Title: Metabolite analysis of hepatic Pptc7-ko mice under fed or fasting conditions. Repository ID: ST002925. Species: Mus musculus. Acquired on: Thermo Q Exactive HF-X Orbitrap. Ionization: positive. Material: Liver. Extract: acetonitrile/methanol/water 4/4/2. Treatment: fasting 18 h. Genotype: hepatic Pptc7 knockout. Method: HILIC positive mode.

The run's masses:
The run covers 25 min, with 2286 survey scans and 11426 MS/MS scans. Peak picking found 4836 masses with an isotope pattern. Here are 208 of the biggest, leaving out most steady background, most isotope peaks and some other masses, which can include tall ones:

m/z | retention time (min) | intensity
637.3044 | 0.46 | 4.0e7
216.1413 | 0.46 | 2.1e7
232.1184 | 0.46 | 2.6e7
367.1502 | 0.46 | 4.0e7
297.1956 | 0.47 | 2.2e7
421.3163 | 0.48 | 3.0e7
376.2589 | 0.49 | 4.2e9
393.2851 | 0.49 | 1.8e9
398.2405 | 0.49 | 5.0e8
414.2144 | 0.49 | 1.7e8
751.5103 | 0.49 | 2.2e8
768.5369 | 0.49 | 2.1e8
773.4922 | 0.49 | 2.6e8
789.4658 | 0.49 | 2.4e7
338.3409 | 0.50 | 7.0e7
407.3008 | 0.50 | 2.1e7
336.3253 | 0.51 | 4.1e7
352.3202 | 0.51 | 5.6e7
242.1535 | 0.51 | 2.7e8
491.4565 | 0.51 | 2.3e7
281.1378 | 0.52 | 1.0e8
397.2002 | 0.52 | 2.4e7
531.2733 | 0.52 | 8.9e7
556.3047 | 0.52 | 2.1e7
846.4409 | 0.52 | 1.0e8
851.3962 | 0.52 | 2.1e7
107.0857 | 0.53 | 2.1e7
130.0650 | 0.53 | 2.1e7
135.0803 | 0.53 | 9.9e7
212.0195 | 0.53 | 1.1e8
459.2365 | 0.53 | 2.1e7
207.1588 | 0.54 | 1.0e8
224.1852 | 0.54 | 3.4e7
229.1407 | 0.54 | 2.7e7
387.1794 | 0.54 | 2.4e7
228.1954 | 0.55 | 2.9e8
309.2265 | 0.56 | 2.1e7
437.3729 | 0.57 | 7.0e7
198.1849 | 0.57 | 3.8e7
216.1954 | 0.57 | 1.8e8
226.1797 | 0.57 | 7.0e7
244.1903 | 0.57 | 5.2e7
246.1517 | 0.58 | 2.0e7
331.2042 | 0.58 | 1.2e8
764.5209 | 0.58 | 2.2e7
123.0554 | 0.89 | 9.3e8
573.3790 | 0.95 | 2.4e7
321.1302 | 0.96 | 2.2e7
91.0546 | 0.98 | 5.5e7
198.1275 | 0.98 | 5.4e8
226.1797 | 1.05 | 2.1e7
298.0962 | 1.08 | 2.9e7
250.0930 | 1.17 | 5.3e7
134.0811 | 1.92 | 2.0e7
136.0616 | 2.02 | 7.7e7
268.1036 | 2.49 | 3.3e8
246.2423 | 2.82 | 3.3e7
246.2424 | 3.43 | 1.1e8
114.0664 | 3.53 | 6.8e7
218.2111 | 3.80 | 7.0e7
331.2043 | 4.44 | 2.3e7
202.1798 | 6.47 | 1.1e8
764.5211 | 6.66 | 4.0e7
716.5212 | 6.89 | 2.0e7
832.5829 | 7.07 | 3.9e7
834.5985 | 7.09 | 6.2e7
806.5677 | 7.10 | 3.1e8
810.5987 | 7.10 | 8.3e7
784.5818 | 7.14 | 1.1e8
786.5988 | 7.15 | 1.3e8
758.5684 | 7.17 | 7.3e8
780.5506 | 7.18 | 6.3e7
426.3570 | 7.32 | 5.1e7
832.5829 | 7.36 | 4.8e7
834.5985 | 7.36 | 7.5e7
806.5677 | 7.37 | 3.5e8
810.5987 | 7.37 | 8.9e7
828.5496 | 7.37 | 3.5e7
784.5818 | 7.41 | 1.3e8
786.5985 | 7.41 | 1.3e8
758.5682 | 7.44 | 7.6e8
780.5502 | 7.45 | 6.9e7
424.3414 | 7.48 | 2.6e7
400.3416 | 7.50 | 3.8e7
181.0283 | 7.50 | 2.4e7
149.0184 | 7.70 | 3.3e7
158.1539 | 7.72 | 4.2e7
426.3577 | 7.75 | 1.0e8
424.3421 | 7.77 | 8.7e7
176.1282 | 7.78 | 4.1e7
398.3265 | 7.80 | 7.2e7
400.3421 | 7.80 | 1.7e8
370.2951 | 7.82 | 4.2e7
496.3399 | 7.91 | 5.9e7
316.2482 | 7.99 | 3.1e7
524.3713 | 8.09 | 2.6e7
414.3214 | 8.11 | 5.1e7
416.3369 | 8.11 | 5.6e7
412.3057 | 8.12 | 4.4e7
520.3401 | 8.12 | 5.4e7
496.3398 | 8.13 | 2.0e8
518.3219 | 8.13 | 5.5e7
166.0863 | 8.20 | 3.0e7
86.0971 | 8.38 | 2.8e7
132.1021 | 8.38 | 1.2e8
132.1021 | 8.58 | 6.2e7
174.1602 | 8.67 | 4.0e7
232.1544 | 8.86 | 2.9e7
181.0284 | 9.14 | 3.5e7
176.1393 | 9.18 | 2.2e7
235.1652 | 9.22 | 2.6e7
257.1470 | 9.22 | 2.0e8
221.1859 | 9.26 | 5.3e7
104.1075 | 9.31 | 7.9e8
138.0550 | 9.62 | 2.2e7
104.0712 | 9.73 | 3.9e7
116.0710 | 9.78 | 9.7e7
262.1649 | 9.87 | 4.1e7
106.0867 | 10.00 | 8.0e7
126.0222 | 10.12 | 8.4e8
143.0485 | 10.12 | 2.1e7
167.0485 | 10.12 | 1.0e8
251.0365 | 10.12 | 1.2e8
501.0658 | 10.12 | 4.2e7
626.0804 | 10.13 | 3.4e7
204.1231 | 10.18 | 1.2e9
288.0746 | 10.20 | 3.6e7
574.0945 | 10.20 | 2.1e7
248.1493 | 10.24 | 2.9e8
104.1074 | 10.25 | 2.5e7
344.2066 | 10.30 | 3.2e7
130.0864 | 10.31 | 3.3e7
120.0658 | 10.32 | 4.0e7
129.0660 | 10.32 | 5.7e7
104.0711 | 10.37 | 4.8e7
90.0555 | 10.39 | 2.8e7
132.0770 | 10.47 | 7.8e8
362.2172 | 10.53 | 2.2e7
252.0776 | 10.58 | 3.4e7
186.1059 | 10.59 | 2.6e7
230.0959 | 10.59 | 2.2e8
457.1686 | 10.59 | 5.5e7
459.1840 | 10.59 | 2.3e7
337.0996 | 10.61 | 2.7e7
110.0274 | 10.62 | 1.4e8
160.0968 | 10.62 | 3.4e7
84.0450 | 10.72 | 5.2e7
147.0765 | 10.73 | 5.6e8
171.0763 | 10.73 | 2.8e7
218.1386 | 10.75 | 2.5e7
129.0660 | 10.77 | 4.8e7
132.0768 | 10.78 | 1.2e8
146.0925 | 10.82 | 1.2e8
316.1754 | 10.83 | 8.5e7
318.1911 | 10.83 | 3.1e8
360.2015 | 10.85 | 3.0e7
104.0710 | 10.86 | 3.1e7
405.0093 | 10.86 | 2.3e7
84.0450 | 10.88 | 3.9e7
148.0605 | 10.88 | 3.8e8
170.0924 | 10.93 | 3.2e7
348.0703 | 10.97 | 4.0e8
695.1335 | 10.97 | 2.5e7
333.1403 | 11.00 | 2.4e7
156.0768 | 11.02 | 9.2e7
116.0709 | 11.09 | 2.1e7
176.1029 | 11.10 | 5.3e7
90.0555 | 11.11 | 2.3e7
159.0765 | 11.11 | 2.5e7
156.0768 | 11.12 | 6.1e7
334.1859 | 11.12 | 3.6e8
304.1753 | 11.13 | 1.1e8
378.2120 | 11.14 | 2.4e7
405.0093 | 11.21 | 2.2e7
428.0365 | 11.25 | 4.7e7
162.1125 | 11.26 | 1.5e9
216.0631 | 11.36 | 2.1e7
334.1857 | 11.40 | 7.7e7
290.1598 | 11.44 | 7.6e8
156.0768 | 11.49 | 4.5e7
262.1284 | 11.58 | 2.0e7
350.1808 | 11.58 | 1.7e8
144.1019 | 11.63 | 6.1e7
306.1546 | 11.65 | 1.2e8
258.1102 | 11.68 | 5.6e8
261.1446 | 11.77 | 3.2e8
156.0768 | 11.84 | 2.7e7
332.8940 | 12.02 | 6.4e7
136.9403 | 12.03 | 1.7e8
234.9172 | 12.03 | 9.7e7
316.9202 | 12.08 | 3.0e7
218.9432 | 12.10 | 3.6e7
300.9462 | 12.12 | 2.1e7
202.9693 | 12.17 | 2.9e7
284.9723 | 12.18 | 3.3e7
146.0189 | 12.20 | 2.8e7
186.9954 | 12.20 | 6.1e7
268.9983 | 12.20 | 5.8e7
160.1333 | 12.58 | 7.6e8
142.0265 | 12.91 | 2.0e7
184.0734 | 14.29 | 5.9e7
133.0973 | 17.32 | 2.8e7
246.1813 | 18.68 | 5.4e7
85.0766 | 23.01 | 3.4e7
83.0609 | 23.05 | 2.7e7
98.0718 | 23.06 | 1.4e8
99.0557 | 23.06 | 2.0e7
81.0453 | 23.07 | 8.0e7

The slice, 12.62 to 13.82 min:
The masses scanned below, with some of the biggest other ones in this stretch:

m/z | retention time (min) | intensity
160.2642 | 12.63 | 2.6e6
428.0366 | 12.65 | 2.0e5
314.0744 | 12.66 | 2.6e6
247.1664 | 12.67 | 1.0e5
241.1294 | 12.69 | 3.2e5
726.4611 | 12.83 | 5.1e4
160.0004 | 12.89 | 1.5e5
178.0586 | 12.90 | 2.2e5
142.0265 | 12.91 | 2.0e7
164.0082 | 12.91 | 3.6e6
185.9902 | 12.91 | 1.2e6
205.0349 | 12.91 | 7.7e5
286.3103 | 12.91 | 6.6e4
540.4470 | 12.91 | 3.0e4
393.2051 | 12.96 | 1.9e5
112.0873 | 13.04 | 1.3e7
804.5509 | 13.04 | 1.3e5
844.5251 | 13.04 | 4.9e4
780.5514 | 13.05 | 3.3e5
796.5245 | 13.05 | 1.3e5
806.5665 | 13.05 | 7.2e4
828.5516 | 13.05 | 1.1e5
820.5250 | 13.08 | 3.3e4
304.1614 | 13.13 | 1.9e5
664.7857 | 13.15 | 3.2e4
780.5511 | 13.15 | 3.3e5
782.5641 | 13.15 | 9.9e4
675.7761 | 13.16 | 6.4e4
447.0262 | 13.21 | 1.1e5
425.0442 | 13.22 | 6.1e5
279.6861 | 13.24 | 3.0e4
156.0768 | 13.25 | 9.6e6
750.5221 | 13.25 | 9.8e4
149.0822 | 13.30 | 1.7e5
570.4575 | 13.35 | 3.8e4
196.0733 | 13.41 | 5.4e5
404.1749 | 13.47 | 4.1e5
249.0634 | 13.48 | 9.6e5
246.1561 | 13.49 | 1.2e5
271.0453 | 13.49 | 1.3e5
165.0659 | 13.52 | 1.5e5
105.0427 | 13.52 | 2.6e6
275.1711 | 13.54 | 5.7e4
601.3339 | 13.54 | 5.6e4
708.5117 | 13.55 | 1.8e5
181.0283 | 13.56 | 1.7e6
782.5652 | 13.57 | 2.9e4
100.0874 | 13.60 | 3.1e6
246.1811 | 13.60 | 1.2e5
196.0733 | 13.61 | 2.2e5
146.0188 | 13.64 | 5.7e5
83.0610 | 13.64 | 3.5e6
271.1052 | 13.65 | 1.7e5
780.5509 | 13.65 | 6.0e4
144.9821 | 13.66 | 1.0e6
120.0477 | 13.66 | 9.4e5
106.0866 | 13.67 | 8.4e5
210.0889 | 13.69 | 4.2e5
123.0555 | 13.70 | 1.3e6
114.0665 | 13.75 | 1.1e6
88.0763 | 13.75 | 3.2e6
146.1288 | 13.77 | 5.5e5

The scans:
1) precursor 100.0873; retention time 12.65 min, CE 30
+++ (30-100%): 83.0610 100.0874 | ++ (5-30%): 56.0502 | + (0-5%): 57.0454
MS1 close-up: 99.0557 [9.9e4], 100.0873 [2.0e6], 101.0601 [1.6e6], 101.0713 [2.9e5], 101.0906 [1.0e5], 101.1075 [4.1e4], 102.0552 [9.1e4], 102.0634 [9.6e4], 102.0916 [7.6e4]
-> Likely formula C4H9N3 ([M+H]+, ion C4H10N3+).
Peak assignments:
- 56.0502: C3H6N+
- 83.0610: C4H7N2+
- 100.0874: C4H10N3+ precursor

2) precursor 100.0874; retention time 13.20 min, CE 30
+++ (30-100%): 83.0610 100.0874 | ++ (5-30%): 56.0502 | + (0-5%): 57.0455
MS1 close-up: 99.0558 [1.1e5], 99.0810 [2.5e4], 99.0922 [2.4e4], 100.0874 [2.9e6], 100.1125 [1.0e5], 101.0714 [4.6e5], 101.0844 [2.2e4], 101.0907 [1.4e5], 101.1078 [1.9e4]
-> Likely formula C4H9N3 ([M+H]+, ion C4H10N3+).
Peak assignments:
- 56.0502: C3H6N+
- 83.0610: C4H7N2+
- 100.0874: C4H10N3+ precursor

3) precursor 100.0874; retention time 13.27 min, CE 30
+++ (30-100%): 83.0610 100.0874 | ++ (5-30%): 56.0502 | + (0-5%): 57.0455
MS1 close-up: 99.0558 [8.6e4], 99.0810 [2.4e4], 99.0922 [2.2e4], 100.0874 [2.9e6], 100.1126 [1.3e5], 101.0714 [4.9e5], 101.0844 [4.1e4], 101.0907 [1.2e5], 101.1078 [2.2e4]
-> Likely formula C4H9N3 ([M+H]+, ion C4H10N3+).
Peak assignments:
- 56.0502: C3H6N+
- 83.0610: C4H7N2+
- 100.0874: C4H10N3+ precursor

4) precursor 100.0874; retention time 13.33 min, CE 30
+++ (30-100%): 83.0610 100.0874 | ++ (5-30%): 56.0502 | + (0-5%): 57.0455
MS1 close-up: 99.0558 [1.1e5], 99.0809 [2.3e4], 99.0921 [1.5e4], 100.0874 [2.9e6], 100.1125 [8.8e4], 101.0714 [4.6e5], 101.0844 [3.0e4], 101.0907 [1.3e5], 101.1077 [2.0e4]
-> Likely formula C4H9N3 ([M+H]+, ion C4H10N3+).
Peak assignments:
- 56.0502: C3H6N+
- 83.0610: C4H7N2+
- 100.0874: C4H10N3+ precursor

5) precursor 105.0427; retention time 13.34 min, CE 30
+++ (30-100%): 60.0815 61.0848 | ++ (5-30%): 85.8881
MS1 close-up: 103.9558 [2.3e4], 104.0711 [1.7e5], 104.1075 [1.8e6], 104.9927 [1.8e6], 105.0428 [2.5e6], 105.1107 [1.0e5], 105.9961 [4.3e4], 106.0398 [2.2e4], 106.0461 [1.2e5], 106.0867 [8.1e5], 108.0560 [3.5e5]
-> Tentative composition C4H6N2Na+. This ion alone may not settle the call.

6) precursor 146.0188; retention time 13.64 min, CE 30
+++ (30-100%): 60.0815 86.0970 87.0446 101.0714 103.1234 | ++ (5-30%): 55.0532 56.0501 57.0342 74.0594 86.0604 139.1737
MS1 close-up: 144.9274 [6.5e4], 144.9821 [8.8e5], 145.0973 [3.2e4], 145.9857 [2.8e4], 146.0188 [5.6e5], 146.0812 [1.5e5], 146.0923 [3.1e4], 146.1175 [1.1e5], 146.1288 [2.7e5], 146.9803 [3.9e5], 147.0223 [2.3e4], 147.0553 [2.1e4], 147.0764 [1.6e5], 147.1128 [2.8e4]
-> No annotation. The spectrum may be mixed.

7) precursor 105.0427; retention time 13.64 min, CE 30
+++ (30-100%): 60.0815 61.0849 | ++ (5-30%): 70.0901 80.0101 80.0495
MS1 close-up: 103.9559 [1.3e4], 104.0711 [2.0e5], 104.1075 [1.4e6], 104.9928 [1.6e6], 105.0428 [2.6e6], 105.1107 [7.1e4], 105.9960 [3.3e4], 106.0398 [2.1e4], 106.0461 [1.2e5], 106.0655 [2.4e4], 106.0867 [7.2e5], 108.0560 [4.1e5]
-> Unassigned.

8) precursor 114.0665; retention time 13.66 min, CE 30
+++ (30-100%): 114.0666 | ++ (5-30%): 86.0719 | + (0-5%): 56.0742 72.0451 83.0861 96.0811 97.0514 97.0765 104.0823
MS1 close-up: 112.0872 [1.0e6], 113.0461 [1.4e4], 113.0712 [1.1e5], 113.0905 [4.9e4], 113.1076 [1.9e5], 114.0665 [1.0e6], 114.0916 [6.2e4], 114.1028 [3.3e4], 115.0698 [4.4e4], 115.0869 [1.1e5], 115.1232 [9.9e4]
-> [M+H]+ of C4H7N3O; a weak lead is Creatinine, CN1CC(=O)NC1=N or something close to it.
Chance of each structure:
- 37% Creatinine, CN1CC(=O)NC1=N as [M+H]+
- 7% Creatine, CN(CC(=O)O)C(=N)N as [M+H-H2O]+
- 56% something else
Peak assignments:
- 72.0451: C3H6NO+
- 86.0719: C3H8N3+
- 114.0666: C4H8N3O+ precursor

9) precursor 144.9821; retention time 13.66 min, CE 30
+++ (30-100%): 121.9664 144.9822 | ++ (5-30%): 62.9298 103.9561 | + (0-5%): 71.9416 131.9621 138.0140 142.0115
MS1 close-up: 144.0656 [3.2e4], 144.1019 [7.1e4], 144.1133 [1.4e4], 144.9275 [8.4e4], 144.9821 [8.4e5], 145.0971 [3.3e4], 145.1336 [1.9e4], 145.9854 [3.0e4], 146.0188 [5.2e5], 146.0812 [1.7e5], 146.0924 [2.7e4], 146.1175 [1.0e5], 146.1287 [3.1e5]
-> Reads as inorganic or metal-containing ion.

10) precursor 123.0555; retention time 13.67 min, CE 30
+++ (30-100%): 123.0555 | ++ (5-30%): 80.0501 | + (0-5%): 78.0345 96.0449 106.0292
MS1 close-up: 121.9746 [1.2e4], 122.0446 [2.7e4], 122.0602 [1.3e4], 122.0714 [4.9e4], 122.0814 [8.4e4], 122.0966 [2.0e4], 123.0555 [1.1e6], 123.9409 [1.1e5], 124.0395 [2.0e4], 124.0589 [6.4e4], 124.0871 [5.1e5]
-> Tentatively Nicotinamide, NC(=O)c1cccnc1 (C6H6N2O, [M+H]+).
Chance of each structure for C6H6N2O [M+H]+:
- 65% Nicotinamide, NC(=O)c1cccnc1
- 35% something else
Peak assignments:
- 78.0345: C5H4N+
- 80.0501: C5H6N+
- 96.0449: C5H6NO+
- 106.0292: C6H4NO+
- 123.0555: C6H7N2O+ precursor

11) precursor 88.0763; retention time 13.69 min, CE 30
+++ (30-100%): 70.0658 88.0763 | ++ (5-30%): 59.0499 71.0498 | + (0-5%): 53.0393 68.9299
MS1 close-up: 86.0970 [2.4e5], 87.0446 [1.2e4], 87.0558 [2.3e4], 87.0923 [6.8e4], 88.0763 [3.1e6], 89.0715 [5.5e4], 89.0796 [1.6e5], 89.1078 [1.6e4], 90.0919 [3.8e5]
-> Likely formula C4H9NO ([M+H]+, ion C4H10NO+).
Chance of each structure for C4H9NO [M+H]+:
- 12% 3-aminobut-3-en-2-ol, C=C(N)C(C)O
- 4% 1-aminobut-3-en-1-ol, C=CCC(N)O
- 4% 2-methylazetidin-2-ol, CC1(O)CCN1
- 80% something else
Peak assignments:
- 53.0393: C4H5+
- 59.0499: C3H7O+
- 70.0658: C4H8N+
- 71.0498: C4H7O+
- 88.0763: C4H10NO+ precursor

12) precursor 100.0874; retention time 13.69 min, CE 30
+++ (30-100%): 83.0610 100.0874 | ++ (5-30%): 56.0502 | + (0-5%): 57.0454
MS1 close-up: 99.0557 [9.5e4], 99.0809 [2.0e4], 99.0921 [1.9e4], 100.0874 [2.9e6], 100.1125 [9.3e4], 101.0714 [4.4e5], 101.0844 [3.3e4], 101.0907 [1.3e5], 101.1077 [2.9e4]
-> Likely formula C4H9N3 ([M+H]+, ion C4H10N3+).
Peak assignments:
- 56.0502: C3H6N+
- 83.0610: C4H7N2+
- 100.0874: C4H10N3+ precursor

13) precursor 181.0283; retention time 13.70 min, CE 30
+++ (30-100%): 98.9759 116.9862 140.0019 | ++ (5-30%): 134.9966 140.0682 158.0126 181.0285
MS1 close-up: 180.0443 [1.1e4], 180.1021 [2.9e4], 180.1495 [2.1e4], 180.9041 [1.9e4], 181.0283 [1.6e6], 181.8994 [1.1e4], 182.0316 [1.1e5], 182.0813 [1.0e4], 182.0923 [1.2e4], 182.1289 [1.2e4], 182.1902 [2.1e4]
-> Likely calcium adduct ion: CaC6H9N2O2+.

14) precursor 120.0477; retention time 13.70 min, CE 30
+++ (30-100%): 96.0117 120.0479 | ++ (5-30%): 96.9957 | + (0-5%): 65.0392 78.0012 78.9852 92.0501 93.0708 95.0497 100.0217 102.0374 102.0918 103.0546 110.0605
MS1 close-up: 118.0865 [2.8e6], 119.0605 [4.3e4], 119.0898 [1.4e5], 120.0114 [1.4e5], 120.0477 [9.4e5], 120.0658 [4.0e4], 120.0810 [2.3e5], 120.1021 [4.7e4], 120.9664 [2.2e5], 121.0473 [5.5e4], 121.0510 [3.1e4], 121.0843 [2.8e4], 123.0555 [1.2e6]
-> Precursor loses H2O to 102.0374.

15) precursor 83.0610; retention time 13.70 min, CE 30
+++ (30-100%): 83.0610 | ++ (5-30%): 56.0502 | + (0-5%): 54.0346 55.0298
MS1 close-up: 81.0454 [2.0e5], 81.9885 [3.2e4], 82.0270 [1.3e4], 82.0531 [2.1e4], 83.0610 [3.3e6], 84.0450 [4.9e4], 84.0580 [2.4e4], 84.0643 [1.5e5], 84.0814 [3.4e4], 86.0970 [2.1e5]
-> Tentative composition C4H7N2+.
Chance of each structure for C4H6N2 [M+H]+:
- 32% Fomepizole, Cc1cn[nH]c1
- 12% 4-methylimidazole, Cc1cnc[nH]1
- 4% 1-Methylimidazole, Cn1ccnc1
- 4% 2-Methylimidazole, Cc1ncc[nH]1
- 48% something else
Peak assignments:
- 54.0346: C3H4N+
- 55.0298: C2H3N2+
- 56.0502: C3H6N+
- 83.0610: C4H7N2+ precursor

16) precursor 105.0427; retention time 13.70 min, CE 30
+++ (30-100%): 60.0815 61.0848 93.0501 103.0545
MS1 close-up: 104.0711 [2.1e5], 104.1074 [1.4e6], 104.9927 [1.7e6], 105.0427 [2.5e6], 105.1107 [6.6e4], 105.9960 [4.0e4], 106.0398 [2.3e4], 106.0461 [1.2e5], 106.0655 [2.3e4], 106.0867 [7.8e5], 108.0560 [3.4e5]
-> Tentative composition C4H6N2Na+. This ion alone may not settle the call.

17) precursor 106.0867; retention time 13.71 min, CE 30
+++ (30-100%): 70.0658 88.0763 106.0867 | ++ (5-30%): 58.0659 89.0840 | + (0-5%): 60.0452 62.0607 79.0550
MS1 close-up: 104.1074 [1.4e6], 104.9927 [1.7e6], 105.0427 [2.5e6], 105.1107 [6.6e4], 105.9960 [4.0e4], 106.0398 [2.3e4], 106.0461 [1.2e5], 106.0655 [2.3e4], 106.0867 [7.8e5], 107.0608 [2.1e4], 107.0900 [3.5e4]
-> Tentatively Diethanolamine, OCCNCCO (C4H11NO2, [M+H]+).
Chance of each structure for C4H11NO2 [M+H]+:
- 62% Diethanolamine, OCCNCCO
- 38% something else
Peak assignments:
- 58.0659: C3H8N+
- 70.0658: C4H8N+
- 88.0763: C4H10NO+
- 106.0867: C4H12NO2+ precursor

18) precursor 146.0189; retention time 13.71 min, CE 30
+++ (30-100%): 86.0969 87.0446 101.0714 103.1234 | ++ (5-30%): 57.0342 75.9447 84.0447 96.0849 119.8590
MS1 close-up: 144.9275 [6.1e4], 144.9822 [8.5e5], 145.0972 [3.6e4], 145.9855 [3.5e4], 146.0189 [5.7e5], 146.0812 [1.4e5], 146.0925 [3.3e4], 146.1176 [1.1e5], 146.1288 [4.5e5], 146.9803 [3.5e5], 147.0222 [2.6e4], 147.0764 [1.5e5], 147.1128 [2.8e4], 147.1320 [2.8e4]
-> Not annotated. The spectrum may be mixed.

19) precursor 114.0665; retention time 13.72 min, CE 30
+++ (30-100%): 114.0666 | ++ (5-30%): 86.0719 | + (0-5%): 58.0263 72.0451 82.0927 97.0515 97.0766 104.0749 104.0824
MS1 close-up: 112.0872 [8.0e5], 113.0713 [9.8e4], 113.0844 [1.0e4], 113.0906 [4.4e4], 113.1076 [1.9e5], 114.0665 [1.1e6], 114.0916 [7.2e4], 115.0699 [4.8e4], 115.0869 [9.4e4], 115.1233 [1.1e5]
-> [M+H]+ of C4H7N3O; a weak lead is Creatinine, CN1CC(=O)NC1=N or something close to it.
Chance of each structure:
- 37% Creatinine, CN1CC(=O)NC1=N as [M+H]+
- 7% Creatine, CN(CC(=O)O)C(=N)N as [M+H-H2O]+
- 56% something else
Peak assignments:
- 72.0451: C3H6NO+
- 86.0719: C3H8N3+
- 114.0666: C4H8N3O+ precursor

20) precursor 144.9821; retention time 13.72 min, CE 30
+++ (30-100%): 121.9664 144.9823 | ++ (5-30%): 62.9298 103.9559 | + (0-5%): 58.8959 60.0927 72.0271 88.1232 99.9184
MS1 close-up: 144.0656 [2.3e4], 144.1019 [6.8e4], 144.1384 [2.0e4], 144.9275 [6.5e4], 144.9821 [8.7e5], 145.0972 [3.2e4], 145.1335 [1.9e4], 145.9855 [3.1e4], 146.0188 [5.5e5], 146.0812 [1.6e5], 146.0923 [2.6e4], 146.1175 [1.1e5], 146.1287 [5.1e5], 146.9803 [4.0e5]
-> Reads as inorganic or metal-containing ion.

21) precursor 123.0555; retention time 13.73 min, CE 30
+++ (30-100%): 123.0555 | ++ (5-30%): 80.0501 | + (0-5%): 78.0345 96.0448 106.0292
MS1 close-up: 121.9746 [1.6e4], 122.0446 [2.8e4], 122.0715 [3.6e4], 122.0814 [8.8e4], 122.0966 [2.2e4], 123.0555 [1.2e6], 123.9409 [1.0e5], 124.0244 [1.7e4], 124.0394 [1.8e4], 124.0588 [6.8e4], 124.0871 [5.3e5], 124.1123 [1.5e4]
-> Tentatively Nicotinamide, NC(=O)c1cccnc1 (C6H6N2O, [M+H]+).
Chance of each structure for C6H6N2O [M+H]+:
- 65% Nicotinamide, NC(=O)c1cccnc1
- 35% something else
Peak assignments:
- 78.0345: C5H4N+
- 80.0501: C5H6N+
- 96.0448: C5H6NO+
- 106.0292: C6H4NO+
- 123.0555: C6H7N2O+ precursor

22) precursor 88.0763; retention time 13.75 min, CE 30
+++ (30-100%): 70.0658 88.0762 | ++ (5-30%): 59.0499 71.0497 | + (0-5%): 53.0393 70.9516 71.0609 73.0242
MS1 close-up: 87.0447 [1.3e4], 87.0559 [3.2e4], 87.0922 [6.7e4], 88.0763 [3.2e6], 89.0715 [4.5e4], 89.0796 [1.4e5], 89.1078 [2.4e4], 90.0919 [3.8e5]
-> Likely formula C4H9NO ([M+H]+, ion C4H10NO+).
Chance of each structure for C4H9NO [M+H]+:
- 12% 3-aminobut-3-en-2-ol, C=C(N)C(C)O
- 4% 1-aminobut-3-en-1-ol, C=CCC(N)O
- 4% 2-methylazetidin-2-ol, CC1(O)CCN1
- 80% something else
Peak assignments:
- 53.0393: C4H5+
- 59.0499: C3H7O+
- 70.0658: C4H8N+
- 71.0497: C4H7O+
- 88.0762: C4H10NO+ precursor

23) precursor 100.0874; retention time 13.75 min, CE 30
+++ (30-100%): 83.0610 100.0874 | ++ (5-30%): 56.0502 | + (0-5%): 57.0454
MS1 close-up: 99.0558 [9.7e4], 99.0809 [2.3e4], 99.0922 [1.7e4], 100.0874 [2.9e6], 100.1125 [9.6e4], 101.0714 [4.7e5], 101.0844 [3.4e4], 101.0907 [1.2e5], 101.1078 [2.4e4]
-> Likely formula C4H9N3 ([M+H]+, ion C4H10N3+).
Peak assignments:
- 56.0502: C3H6N+
- 83.0610: C4H7N2+
- 100.0874: C4H10N3+ precursor

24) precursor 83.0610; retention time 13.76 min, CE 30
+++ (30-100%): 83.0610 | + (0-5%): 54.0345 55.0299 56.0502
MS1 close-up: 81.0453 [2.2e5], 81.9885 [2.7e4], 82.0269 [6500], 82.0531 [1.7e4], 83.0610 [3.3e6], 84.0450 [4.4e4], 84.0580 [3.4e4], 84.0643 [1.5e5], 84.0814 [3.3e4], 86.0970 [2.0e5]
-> Tentative composition C4H7N2+.
Chance of each structure for C4H6N2 [M+H]+:
- 32% Fomepizole, Cc1cn[nH]c1
- 12% 4-methylimidazole, Cc1cnc[nH]1
- 4% 1-Methylimidazole, Cn1ccnc1
- 4% 2-Methylimidazole, Cc1ncc[nH]1
- 48% something else
Peak assignments:
- 54.0345: C3H4N+
- 55.0299: C2H3N2+
- 56.0502: C3H6N+
- 83.0610: C4H7N2+ precursor

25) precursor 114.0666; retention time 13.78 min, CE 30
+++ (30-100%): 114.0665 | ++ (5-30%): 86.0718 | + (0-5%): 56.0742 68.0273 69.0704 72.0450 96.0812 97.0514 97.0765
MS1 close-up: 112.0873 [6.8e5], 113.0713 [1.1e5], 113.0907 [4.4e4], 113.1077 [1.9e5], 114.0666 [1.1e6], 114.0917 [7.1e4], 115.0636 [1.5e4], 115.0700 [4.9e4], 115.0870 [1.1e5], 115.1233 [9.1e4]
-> [M+H]+ of C4H7N3O; a weak lead is Creatinine, CN1CC(=O)NC1=N or something close to it.
Chance of each structure:
- 37% Creatinine, CN1CC(=O)NC1=N as [M+H]+
- 7% Creatine, CN(CC(=O)O)C(=N)N as [M+H-H2O]+
- 56% something else
Peak assignments:
- 72.0450: C3H6NO+
- 86.0718: C3H8N3+
- 114.0665: C4H8N3O+ precursor

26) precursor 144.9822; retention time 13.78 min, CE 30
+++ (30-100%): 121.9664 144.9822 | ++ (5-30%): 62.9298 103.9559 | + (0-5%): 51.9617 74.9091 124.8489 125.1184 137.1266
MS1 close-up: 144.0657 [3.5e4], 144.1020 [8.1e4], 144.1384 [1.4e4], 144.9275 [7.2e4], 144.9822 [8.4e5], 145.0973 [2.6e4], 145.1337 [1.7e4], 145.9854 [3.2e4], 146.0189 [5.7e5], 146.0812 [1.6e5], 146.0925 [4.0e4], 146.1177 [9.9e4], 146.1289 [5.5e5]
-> Reads as inorganic or metal-containing ion.

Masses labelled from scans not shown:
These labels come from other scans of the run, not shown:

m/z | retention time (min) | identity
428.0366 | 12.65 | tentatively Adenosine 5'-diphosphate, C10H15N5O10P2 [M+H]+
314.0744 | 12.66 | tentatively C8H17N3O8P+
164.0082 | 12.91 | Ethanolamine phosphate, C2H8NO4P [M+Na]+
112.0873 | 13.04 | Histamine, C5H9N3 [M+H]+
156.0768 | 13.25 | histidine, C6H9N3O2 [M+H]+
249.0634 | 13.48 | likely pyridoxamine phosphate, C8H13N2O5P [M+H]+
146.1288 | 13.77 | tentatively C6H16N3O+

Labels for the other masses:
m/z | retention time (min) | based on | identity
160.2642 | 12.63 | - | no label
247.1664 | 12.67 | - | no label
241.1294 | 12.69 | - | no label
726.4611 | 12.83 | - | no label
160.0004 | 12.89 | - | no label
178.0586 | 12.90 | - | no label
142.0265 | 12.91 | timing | probably [M+H]+ of the molecule that gives 164.0082 (Ethanolamine phosphate)
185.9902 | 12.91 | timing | probably [M+2Na-H]+ of the molecule that gives 164.0082 (Ethanolamine phosphate)
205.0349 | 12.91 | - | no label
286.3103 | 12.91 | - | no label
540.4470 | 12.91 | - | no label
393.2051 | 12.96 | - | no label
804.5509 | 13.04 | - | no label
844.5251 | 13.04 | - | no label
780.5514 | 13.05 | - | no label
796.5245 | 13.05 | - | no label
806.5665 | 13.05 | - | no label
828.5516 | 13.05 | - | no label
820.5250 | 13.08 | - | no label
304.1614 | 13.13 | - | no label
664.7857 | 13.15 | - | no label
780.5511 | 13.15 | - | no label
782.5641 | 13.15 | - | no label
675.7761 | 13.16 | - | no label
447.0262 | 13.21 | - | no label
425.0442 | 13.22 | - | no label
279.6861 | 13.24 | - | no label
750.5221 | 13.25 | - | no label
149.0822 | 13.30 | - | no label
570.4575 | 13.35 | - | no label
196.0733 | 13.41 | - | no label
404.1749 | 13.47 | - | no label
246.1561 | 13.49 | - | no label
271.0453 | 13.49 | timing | probably [M+Na]+ of the molecule that gives 249.0634 (likely pyridoxamine phosphate)
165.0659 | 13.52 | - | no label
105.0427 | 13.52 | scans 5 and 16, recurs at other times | tentatively C4H6N2Na+ (perhaps background, or a peak's tail)
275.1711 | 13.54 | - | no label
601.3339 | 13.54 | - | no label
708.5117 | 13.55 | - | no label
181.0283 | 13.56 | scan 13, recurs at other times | probably a calcium adduct ion (perhaps background, or a peak's tail)
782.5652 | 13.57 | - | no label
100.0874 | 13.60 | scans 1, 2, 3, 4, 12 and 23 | probably C4H9N3 [M+H]+
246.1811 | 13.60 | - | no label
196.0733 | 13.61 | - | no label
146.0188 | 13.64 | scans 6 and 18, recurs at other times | no label (perhaps background, or a peak's tail)
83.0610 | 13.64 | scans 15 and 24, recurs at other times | tentatively C4H7N2+ (perhaps background, or a peak's tail)
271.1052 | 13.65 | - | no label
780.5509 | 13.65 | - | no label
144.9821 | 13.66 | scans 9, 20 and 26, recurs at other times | probably an inorganic or metal-containing ion (perhaps background, or a peak's tail)
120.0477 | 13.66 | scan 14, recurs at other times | no label (perhaps background, or a peak's tail)
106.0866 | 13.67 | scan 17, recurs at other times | tentatively Diethanolamine, C4H11NO2 [M+H]+, usually a lab contaminant (perhaps background, or a peak's tail)
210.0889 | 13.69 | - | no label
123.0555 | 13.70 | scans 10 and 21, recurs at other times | tentatively Nicotinamide, C6H6N2O [M+H]+ (perhaps background, or a peak's tail)
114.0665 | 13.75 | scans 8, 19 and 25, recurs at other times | tentatively Creatinine or an isomer, C4H7N3O [M+H]+ (perhaps background, or a peak's tail)
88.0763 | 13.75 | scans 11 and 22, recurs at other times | probably C4H9NO [M+H]+ (perhaps background, or a peak's tail)

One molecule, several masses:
- At 12.91 min, 3 masses probably come from one molecule, Ethanolamine phosphate (C2H8NO4P): 164.0082 [M+Na]+, 142.0265 [M+H]+ and 185.9902 [M+2Na-H]+.
- At 13.48 min, 2 masses probably come from one molecule, likely pyridoxamine phosphate (C8H13N2O5P): 249.0634 [M+H]+ and 271.0453 [M+Na]+.